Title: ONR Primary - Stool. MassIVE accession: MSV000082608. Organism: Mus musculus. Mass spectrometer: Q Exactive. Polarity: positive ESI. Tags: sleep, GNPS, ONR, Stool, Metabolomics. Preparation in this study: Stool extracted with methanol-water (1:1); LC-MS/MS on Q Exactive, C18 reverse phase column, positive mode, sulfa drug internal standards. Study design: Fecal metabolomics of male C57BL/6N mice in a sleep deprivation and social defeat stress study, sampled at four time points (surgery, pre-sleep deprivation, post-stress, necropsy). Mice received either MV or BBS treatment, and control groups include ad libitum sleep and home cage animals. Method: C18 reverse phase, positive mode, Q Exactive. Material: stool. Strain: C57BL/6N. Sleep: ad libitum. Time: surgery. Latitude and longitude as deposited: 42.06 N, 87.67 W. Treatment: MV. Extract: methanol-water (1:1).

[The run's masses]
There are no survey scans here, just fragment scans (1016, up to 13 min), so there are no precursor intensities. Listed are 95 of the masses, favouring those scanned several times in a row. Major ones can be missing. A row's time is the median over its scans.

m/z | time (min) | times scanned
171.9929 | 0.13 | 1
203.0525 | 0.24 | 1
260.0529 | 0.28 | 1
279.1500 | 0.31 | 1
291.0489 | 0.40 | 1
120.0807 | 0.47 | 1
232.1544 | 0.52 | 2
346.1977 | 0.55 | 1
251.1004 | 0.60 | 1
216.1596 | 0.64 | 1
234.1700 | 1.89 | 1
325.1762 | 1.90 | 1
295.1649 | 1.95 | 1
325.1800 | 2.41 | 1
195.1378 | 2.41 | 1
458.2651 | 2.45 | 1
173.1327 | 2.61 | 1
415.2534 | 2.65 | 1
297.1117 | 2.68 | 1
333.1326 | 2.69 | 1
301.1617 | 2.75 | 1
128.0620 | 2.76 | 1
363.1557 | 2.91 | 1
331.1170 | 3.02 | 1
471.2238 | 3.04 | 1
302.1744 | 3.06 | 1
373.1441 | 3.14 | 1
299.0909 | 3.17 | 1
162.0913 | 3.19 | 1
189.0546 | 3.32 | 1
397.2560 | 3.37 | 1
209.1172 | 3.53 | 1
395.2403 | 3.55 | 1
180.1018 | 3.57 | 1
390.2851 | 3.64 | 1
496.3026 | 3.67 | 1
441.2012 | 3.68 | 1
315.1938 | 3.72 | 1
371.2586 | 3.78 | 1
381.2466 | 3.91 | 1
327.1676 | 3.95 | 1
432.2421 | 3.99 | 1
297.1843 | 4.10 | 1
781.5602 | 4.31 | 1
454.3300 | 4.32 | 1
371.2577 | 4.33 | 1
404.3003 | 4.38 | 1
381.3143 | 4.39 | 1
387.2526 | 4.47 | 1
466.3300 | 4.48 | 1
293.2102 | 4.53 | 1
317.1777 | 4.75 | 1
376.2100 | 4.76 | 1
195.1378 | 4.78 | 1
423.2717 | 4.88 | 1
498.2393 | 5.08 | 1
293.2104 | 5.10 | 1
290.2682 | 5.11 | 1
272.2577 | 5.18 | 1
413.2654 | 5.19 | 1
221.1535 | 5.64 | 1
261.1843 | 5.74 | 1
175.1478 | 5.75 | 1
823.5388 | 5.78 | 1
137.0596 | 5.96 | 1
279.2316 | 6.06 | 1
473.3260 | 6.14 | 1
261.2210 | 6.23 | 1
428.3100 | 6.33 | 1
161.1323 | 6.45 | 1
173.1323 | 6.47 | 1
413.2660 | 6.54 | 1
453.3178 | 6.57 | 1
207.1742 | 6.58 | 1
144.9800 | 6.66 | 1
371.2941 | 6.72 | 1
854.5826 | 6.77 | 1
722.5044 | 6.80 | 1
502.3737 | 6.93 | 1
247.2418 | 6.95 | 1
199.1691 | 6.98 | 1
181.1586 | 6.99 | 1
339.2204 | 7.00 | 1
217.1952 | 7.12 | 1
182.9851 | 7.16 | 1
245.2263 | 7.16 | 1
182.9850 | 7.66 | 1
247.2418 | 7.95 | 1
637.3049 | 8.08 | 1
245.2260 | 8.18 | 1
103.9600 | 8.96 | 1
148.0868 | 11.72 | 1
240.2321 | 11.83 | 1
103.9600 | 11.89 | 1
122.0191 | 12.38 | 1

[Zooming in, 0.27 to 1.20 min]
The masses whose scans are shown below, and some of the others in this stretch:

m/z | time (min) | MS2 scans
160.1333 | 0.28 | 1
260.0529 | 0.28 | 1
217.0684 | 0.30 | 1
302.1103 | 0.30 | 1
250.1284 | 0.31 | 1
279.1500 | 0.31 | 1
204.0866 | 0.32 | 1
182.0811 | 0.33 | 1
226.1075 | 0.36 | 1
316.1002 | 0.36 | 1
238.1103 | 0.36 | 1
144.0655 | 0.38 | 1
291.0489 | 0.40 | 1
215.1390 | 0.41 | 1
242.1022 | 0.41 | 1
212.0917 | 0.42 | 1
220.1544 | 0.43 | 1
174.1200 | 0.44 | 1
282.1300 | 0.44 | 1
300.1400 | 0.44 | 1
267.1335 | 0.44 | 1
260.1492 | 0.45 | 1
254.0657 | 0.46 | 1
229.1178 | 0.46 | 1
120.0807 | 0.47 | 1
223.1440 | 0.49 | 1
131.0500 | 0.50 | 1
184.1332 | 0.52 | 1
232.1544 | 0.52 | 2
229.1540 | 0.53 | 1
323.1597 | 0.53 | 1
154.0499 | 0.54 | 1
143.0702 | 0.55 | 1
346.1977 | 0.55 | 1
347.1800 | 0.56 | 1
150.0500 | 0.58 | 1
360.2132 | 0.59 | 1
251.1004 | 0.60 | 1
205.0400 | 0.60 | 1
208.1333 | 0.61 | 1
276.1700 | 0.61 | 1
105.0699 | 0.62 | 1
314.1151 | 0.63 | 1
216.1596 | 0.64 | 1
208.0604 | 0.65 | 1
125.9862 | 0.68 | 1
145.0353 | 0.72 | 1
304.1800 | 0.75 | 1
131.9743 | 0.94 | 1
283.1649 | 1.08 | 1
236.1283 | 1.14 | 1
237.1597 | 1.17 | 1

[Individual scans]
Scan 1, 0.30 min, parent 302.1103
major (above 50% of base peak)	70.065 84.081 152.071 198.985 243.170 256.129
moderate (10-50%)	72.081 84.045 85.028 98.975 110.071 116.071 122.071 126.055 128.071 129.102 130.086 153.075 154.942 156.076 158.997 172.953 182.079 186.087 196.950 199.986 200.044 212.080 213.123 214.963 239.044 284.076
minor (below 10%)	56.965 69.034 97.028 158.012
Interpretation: Low-mass fragments fit 156.076 C6H10N3O2+, 152.071 C8H10NO2+, 130.086 C6H12NO2+, 129.102 C6H13N2O+, 128.071 C6H10NO2+, 126.055 C6H8NO2+, 122.071 C6H8N3+, 116.071 C5H10NO2+, 110.071 C5H8N3+, 97.028 C5H5O2+, 85.028 C4H5O2+, 84.081 C5H10N+, 84.045 C4H6NO+, 72.081 C4H10N+, 70.065 C4H8N+, 69.034 C4H5O+. Often a marker: 110.071 (histidine immonium), 84.081 (lysine or pipecolate immonium), 70.065 (proline immonium); isomers are possible.

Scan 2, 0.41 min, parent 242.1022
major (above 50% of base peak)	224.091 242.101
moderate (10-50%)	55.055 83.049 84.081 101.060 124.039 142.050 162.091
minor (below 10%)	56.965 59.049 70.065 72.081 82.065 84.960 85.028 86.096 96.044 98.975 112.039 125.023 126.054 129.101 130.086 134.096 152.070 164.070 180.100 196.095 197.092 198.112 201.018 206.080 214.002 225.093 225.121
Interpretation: Ion C11H16NO5+, likely [M+H]+ of C11H15NO5; structure open.
Annotated peaks:
  55.055 C4H7+
  70.065 C4H8N+
  72.081 C4H10N+
  82.065 C5H8N+
  83.049 C5H7O+
  84.081 C5H10N+
  86.096 C5H12N+
  101.060 C5H9O2+
  112.039 C5H6NO2+
  124.039 C6H6NO2+
  126.054 C6H8NO2+
  134.096 C9H12N+
  142.050 C6H8NO3+
  162.091 C10H12NO+ (CH4O4 lost)
  224.091 C11H14NO4+ (H2O lost)
  242.101 precursor

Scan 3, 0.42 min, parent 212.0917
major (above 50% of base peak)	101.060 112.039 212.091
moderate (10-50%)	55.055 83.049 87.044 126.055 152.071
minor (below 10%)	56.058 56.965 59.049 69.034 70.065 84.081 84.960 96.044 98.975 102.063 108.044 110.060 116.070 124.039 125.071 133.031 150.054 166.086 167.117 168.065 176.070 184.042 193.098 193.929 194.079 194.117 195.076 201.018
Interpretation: Ion C10H14NO4+, likely [M+H]+ of C10H13NO4; structure open.
Annotated peaks:
  55.055 C4H7+
  59.049 C3H7O+
  70.065 C4H8N+
  83.049 C5H7O+
  87.044 C4H7O2+
  101.060 C5H9O2+
  108.044 C6H6NO+
  112.039 C5H6NO2+
  126.055 C6H8NO2+ (C4H6O2 lost)
  152.071 C8H10NO2+ (C2H4O2 lost)
  166.086 C9H12NO2+ (CH2O2 lost)
  168.065 C8H10NO3+ (C2H4O lost)
  212.091 precursor

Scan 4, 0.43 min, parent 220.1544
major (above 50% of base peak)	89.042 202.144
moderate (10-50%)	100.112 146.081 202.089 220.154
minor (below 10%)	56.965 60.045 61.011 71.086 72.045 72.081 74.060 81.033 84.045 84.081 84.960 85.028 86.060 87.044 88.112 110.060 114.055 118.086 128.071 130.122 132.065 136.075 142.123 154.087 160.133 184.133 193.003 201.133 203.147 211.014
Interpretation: Ion C10H22NO4+, likely [M+H]+ of C10H21NO4; structure open.
Annotated peaks:
  71.086 C5H11+
  72.045 C3H6NO+
  74.060 C3H8NO+
  88.112 C5H14N+
  100.112 C6H14N+
  130.122 C7H16NO+ (C3H6O3 lost)
  142.123 C8H16NO+ (C2H6O3 lost)
  146.081 C6H12NO3+ (C4H10O lost)
  160.133 C8H18NO2+ (C2H4O2 lost)
  202.144 C10H20NO3+ (H2O lost)
  220.154 precursor

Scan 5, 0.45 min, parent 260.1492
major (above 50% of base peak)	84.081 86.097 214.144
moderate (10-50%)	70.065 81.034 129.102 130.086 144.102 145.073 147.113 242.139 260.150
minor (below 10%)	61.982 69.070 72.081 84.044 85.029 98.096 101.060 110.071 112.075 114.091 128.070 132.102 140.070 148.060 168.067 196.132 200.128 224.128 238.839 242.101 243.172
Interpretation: Tentative composition C12H22NO5+.
Annotated peaks:
  70.065 C4H8N+
  81.034 C5H5O+
  84.044 C4H6NO+
  84.081 C5H10N+
  86.097 C5H12N+
  101.060 C5H9O2+
  114.091 C6H12NO+
  128.070 C6H10NO2+
  130.086 C6H12NO2+
  132.102 C6H14NO2+
  140.070 C7H10NO2+
  144.102 C7H14NO2+
  148.060 C5H10NO4+
  214.144 C11H20NO3+ (CH2O2 lost)
  224.128 C12H18NO3+ (2 H2O lost)
  242.139 C12H20NO4+ (H2O lost)
  260.150 precursor

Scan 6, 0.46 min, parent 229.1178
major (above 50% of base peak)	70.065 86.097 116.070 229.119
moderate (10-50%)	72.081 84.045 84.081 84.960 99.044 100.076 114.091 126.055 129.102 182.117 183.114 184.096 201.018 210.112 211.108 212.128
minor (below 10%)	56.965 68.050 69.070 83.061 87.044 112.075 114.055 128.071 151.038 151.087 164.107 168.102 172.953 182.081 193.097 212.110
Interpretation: Elutes with scan 3, and the two masses fit one molecule, C10H13NO4, as [M+H]+ there and [M+NH4]+ here. That would make the ion C10H17N2O4+.
Annotated peaks:
  68.050 C4H6N+
  69.070 C5H9+
  70.065 C4H8N+
  72.081 C4H10N+
  83.061 C4H7N2+
  84.045 C4H6NO+
  84.081 C5H10N+
  86.097 C5H12N+
  87.044 C4H7O2+
  99.044 C5H7O2+
  100.076 C5H10NO+
  112.075 C6H10NO+
  114.055 C5H8NO2+
  114.091 C6H12NO+
  116.070 C5H10NO2+
  126.055 C6H8NO2+
  128.071 C6H10NO2+
  129.102 C6H13N2O+
  151.038 C8H7O3+
  151.087 C8H11N2O+ (C2H6O3 lost)
  168.102 C9H14NO2+ (CH3NO2 lost)
  182.081 C9H12NO3+ (CH5NO lost)
  183.114 C9H15N2O2+ (CH2O2 lost)
  184.096 C9H14NO3+ (CH3NO lost)
  193.097 C10H13N2O2+ (2 H2O lost)
  211.108 C10H15N2O3+ (H2O lost)
  229.119 precursor

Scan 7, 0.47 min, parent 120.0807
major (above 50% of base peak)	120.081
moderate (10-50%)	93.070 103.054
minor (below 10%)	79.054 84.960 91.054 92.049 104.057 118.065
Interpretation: The ion is C8H10N+.
Annotated peaks:
  91.054 C7H7+ (CH3N lost)
  93.070 C7H9+ (HCN lost)
  103.054 C8H7+ (NH3 lost)
  120.081 precursor

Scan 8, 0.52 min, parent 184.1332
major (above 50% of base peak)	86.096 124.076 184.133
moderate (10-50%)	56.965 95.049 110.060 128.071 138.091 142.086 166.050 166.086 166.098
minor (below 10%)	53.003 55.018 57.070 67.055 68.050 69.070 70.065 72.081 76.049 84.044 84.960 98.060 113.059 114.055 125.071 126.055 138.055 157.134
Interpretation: The ion is C10H18NO2+.
Annotated peaks:
  55.018 C3H3O+
  57.070 C4H9+
  67.055 C5H7+
  68.050 C4H6N+
  69.070 C5H9+
  70.065 C4H8N+
  72.081 C4H10N+
  84.044 C4H6NO+
  86.096 C5H12N+ (C5H6O2 lost)
  95.049 C6H7O+ (C4H11NO lost)
  98.060 C5H8NO+ (C5H10O lost)
  110.060 C6H8NO+ (C4H10O lost)
  113.059 C6H9O2+ (C4H9N lost)
  114.055 C5H8NO2+ (C5H10 lost)
  124.076 C7H10NO+ (C3H8O lost)
  126.055 C6H8NO2+ (C4H10 lost)
  128.071 C6H10NO2+ (C4H8 lost)
  138.091 C8H12NO+ (C2H6O lost)
  142.086 C7H12NO2+ (C3H6 lost)
  166.098 C10H14O2+•
  184.133 precursor

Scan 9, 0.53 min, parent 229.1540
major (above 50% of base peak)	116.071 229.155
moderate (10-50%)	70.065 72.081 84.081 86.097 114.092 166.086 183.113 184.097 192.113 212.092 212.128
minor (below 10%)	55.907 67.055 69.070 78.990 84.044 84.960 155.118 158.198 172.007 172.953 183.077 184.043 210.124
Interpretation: Ion C11H21N2O3+, likely [M+H]+ of C11H20N2O3; structure open. Class: Carboxylic acids and derivatives.
Annotated peaks:
  69.070 C5H9+
  70.065 C4H8N+
  72.081 C4H10N+
  84.044 C4H6NO+
  84.081 C5H10N+
  86.097 C5H12N+
  114.092 C6H12NO+
  116.071 C5H10NO2+
  155.118 C8H15N2O+ (C3H6O2 lost)
  166.086 C9H12NO2+
  183.113 C9H15N2O2+ (C2H6O lost)
  184.097 C9H14NO3+ (C2H7N lost)
  212.128 C11H18NO3+ (NH3 lost)
  229.155 precursor
Structure candidates for C11H20N2O3 [M+H]+, most likely first:
  1-(6-aminohexanoyl)pyrrolidine-2-carboxylic acid, NCCCCCC(=O)N1CCCC1C(=O)O (in silico) (0.19)
  not listed (0.81)

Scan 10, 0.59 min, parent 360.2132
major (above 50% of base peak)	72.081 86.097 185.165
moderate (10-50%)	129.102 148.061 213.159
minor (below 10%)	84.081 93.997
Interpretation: Ion C16H30N3O6+, likely [M+H]+ of C16H29N3O6; structure open. Class: Polypeptides.
Annotated peaks:
  72.081 C4H10N+
  84.081 C5H10N+
  86.097 C5H12N+
  129.102 C6H13N2O+
  148.061 C5H10NO4+
  185.165 C10H21N2O+
  213.159 C11H21N2O2+
Structure candidates for C16H29N3O6 [M+H]+, most likely first:
  Ile-Val-Glu, CCC(C)C(N)C(=O)NC(C(=O)NC(CCC(=O)O)C(=O)O)C(C)C (0.48)
  Leu-Val-Glu, CC(C)CC(N)C(=O)NC(C(=O)NC(CCC(=O)O)C(=O)O)C(C)C (0.06)
  Val-Ile-Glu, CCC(C)C(NC(=O)C(N)C(C)C)C(=O)NC(CCC(=O)O)C(=O)O (0.04)
  not listed (0.42)

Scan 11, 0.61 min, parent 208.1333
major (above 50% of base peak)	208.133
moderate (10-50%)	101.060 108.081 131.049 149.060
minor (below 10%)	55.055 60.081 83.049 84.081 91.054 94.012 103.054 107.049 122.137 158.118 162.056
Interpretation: The ion is C12H18NO2+.
Annotated peaks:
  55.055 C4H7+
  60.081 C3H10N+
  83.049 C5H7O+
  84.081 C5H10N+
  91.054 C7H7+
  101.060 C5H9O2+
  103.054 C8H7+
  107.049 C7H7O+
  108.081 C7H10N+
  131.049 C9H7O+
  149.060 C9H9O2+ (C3H9N lost)
  158.118 C8H16NO2+ (C4H2 lost)
  208.133 precursor

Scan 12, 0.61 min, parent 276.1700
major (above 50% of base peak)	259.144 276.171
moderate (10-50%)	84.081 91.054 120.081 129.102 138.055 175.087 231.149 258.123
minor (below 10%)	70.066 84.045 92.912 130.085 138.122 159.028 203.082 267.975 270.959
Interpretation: The ion is C15H22N3O2+.
Annotated peaks:
  70.066 C4H8N+
  84.045 C4H6NO+
  84.081 C5H10N+
  91.054 C7H7+
  120.081 C8H10N+
  129.102 C6H13N2O+
  130.085 C6H12NO2+
  138.055 C7H8NO2+
  175.087 C10H11N2O+
  203.082 C11H11N2O2+ (C4H11N lost)
  231.149 C14H19N2O+ (CH3NO lost)
  259.144 C15H19N2O2+ (NH3 lost)
  276.171 precursor
Structure candidates for C15H21N3O2 [M+H]+, most likely first:
  3-(4-aminobutyl)-6-benzylpiperazine-2,5-dione, NCCCCC1NC(=O)C(Cc2ccccc2)NC1=O (0.41)
  not listed (0.59)

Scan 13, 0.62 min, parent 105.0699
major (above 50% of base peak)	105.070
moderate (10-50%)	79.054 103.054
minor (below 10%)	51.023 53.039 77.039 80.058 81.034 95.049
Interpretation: The ion is C8H9+.
Annotated peaks:
  53.039 C4H5+ (C4H4 lost)
  79.054 C6H7+ (C2H2 lost)
  105.070 precursor

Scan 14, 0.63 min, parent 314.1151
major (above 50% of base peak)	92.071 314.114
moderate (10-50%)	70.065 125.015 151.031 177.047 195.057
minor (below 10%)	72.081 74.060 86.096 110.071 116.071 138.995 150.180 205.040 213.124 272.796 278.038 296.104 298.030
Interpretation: Tentative composition C15H21ClNO4+.
Annotated peaks:
  70.065 C4H8N+
  72.081 C4H10N+
  74.060 C3H8NO+
  86.096 C5H12N+
  92.071 C3H10NO2+
  116.071 C5H10NO2+
  125.015 C7H6Cl+
  138.995 C7H4ClO+
  151.031 C9H8Cl+
  177.047 C11H10Cl+
  195.057 C11H12ClO+
  296.104 C15H19ClNO3+ (H2O lost)
  314.114 precursor

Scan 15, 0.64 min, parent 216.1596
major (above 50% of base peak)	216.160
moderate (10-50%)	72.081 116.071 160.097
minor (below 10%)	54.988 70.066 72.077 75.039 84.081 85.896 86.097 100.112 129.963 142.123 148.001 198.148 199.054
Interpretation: The ion is C11H22NO3+.
Annotated peaks:
  70.066 C4H8N+
  72.081 C4H10N+
  84.081 C5H10N+
  86.097 C5H12N+
  100.112 C6H14N+
  116.071 C5H10NO2+
  142.123 C8H16NO+ (C3H6O2 lost)
  160.097 C7H14NO3+ (C4H8 lost)
  198.148 C11H20NO2+ (H2O lost)
  216.160 precursor

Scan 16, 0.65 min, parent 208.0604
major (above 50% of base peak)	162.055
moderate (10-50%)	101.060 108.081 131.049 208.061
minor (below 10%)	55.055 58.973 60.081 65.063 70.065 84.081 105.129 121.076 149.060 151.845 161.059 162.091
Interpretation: Ion C10H10NO4+, likely [M+H]+ of C10H9NO4; structure open.
Annotated peaks:
  55.055 C4H7+
  108.081 C7H10N+ (C3O4 lost)
  131.049 C9H7O+ (CH3NO3 lost)
  149.060 C9H9O2+ (CHNO2 lost)
  162.055 C9H8NO2+ (CH2O2 lost)
  208.061 precursor

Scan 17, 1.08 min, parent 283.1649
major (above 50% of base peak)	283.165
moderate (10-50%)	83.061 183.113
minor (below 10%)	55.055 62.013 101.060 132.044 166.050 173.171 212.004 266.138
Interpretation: Tentative composition C14H23N2O4+.
Annotated peaks:
  55.055 C4H7+
  83.061 C4H7N2+
  101.060 C5H9O2+
  132.044 C8H6NO+
  166.050 C8H8NO3+
  183.113 C9H15N2O2+
  266.138 C14H20NO4+ (NH3 lost)
  283.165 precursor
Structure candidates for C14H23N2O4 [M]+, most likely first:
  Cc1n(CCCCC(=O)O)cc[n+]1CCCCC(=O)O (in silico) (0.16)
  not listed (0.84)

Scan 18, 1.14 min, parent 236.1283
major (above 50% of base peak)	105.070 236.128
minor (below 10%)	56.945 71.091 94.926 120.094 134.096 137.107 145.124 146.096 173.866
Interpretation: The ion is C13H18NO3+.
Annotated peaks:
  105.070 C8H9+
  134.096 C9H12N+
  146.096 C10H12N+ (C3H6O3 lost)
  236.128 precursor

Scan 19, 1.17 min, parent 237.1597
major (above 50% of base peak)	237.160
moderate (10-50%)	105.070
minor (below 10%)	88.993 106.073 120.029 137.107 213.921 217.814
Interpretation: The ion is C13H21N2O2+.
Annotated peaks:
  105.070 C8H9+
  137.107 C8H13N2+
  237.160 precursor

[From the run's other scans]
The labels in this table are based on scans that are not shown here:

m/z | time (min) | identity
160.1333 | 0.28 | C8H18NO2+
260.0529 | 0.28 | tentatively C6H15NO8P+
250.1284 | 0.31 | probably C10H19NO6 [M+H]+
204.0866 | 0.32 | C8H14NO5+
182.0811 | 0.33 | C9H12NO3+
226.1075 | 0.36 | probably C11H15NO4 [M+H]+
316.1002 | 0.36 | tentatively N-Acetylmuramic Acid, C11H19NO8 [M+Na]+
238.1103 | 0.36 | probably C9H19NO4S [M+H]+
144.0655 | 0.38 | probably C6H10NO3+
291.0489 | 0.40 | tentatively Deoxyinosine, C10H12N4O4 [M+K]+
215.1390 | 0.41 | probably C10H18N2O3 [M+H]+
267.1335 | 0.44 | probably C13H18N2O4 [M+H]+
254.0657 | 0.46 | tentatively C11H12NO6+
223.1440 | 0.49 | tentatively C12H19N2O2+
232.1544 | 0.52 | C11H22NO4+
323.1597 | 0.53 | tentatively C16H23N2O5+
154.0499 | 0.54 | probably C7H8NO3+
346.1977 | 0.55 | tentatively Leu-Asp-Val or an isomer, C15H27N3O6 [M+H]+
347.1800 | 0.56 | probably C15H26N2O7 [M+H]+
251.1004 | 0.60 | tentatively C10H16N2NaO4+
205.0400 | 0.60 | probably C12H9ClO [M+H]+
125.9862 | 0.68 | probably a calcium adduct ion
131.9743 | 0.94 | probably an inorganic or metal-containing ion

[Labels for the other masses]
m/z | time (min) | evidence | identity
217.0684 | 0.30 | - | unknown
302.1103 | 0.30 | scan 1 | unknown
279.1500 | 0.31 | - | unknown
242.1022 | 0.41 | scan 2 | probably C11H15NO5 [M+H]+
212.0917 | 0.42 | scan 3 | probably C10H13NO4 [M+H]+
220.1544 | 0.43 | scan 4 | probably C10H21NO4 [M+H]+
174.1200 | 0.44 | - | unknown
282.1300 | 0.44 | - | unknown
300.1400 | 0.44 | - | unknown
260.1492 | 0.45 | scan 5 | tentatively C12H22NO5+
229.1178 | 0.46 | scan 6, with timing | probably [M+NH4]+ of the molecule that gives 212.0917 (C10H13NO4)
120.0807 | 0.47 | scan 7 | C8H10N+
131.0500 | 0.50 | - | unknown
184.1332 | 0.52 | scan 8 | C10H18NO2+
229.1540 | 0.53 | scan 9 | probably C11H20N2O3 [M+H]+
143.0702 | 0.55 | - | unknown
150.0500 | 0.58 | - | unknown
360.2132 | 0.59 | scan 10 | probably C16H29N3O6 [M+H]+
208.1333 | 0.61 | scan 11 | C12H18NO2+
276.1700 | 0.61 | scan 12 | C15H22N3O2+
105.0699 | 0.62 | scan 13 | C8H9+
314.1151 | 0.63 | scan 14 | tentatively C15H21ClNO4+
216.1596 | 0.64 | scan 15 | C11H22NO3+
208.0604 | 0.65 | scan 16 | probably C10H9NO4 [M+H]+
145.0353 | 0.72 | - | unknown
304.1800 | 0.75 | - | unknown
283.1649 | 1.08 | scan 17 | tentatively C14H23N2O4+
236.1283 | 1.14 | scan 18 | C13H18NO3+
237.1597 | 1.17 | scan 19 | C13H21N2O2+

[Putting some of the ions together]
- At 0.42 min, 2 masses probably come from one molecule, C10H13NO4: 212.0917 [M+H]+ and 229.1178 [M+NH4]+.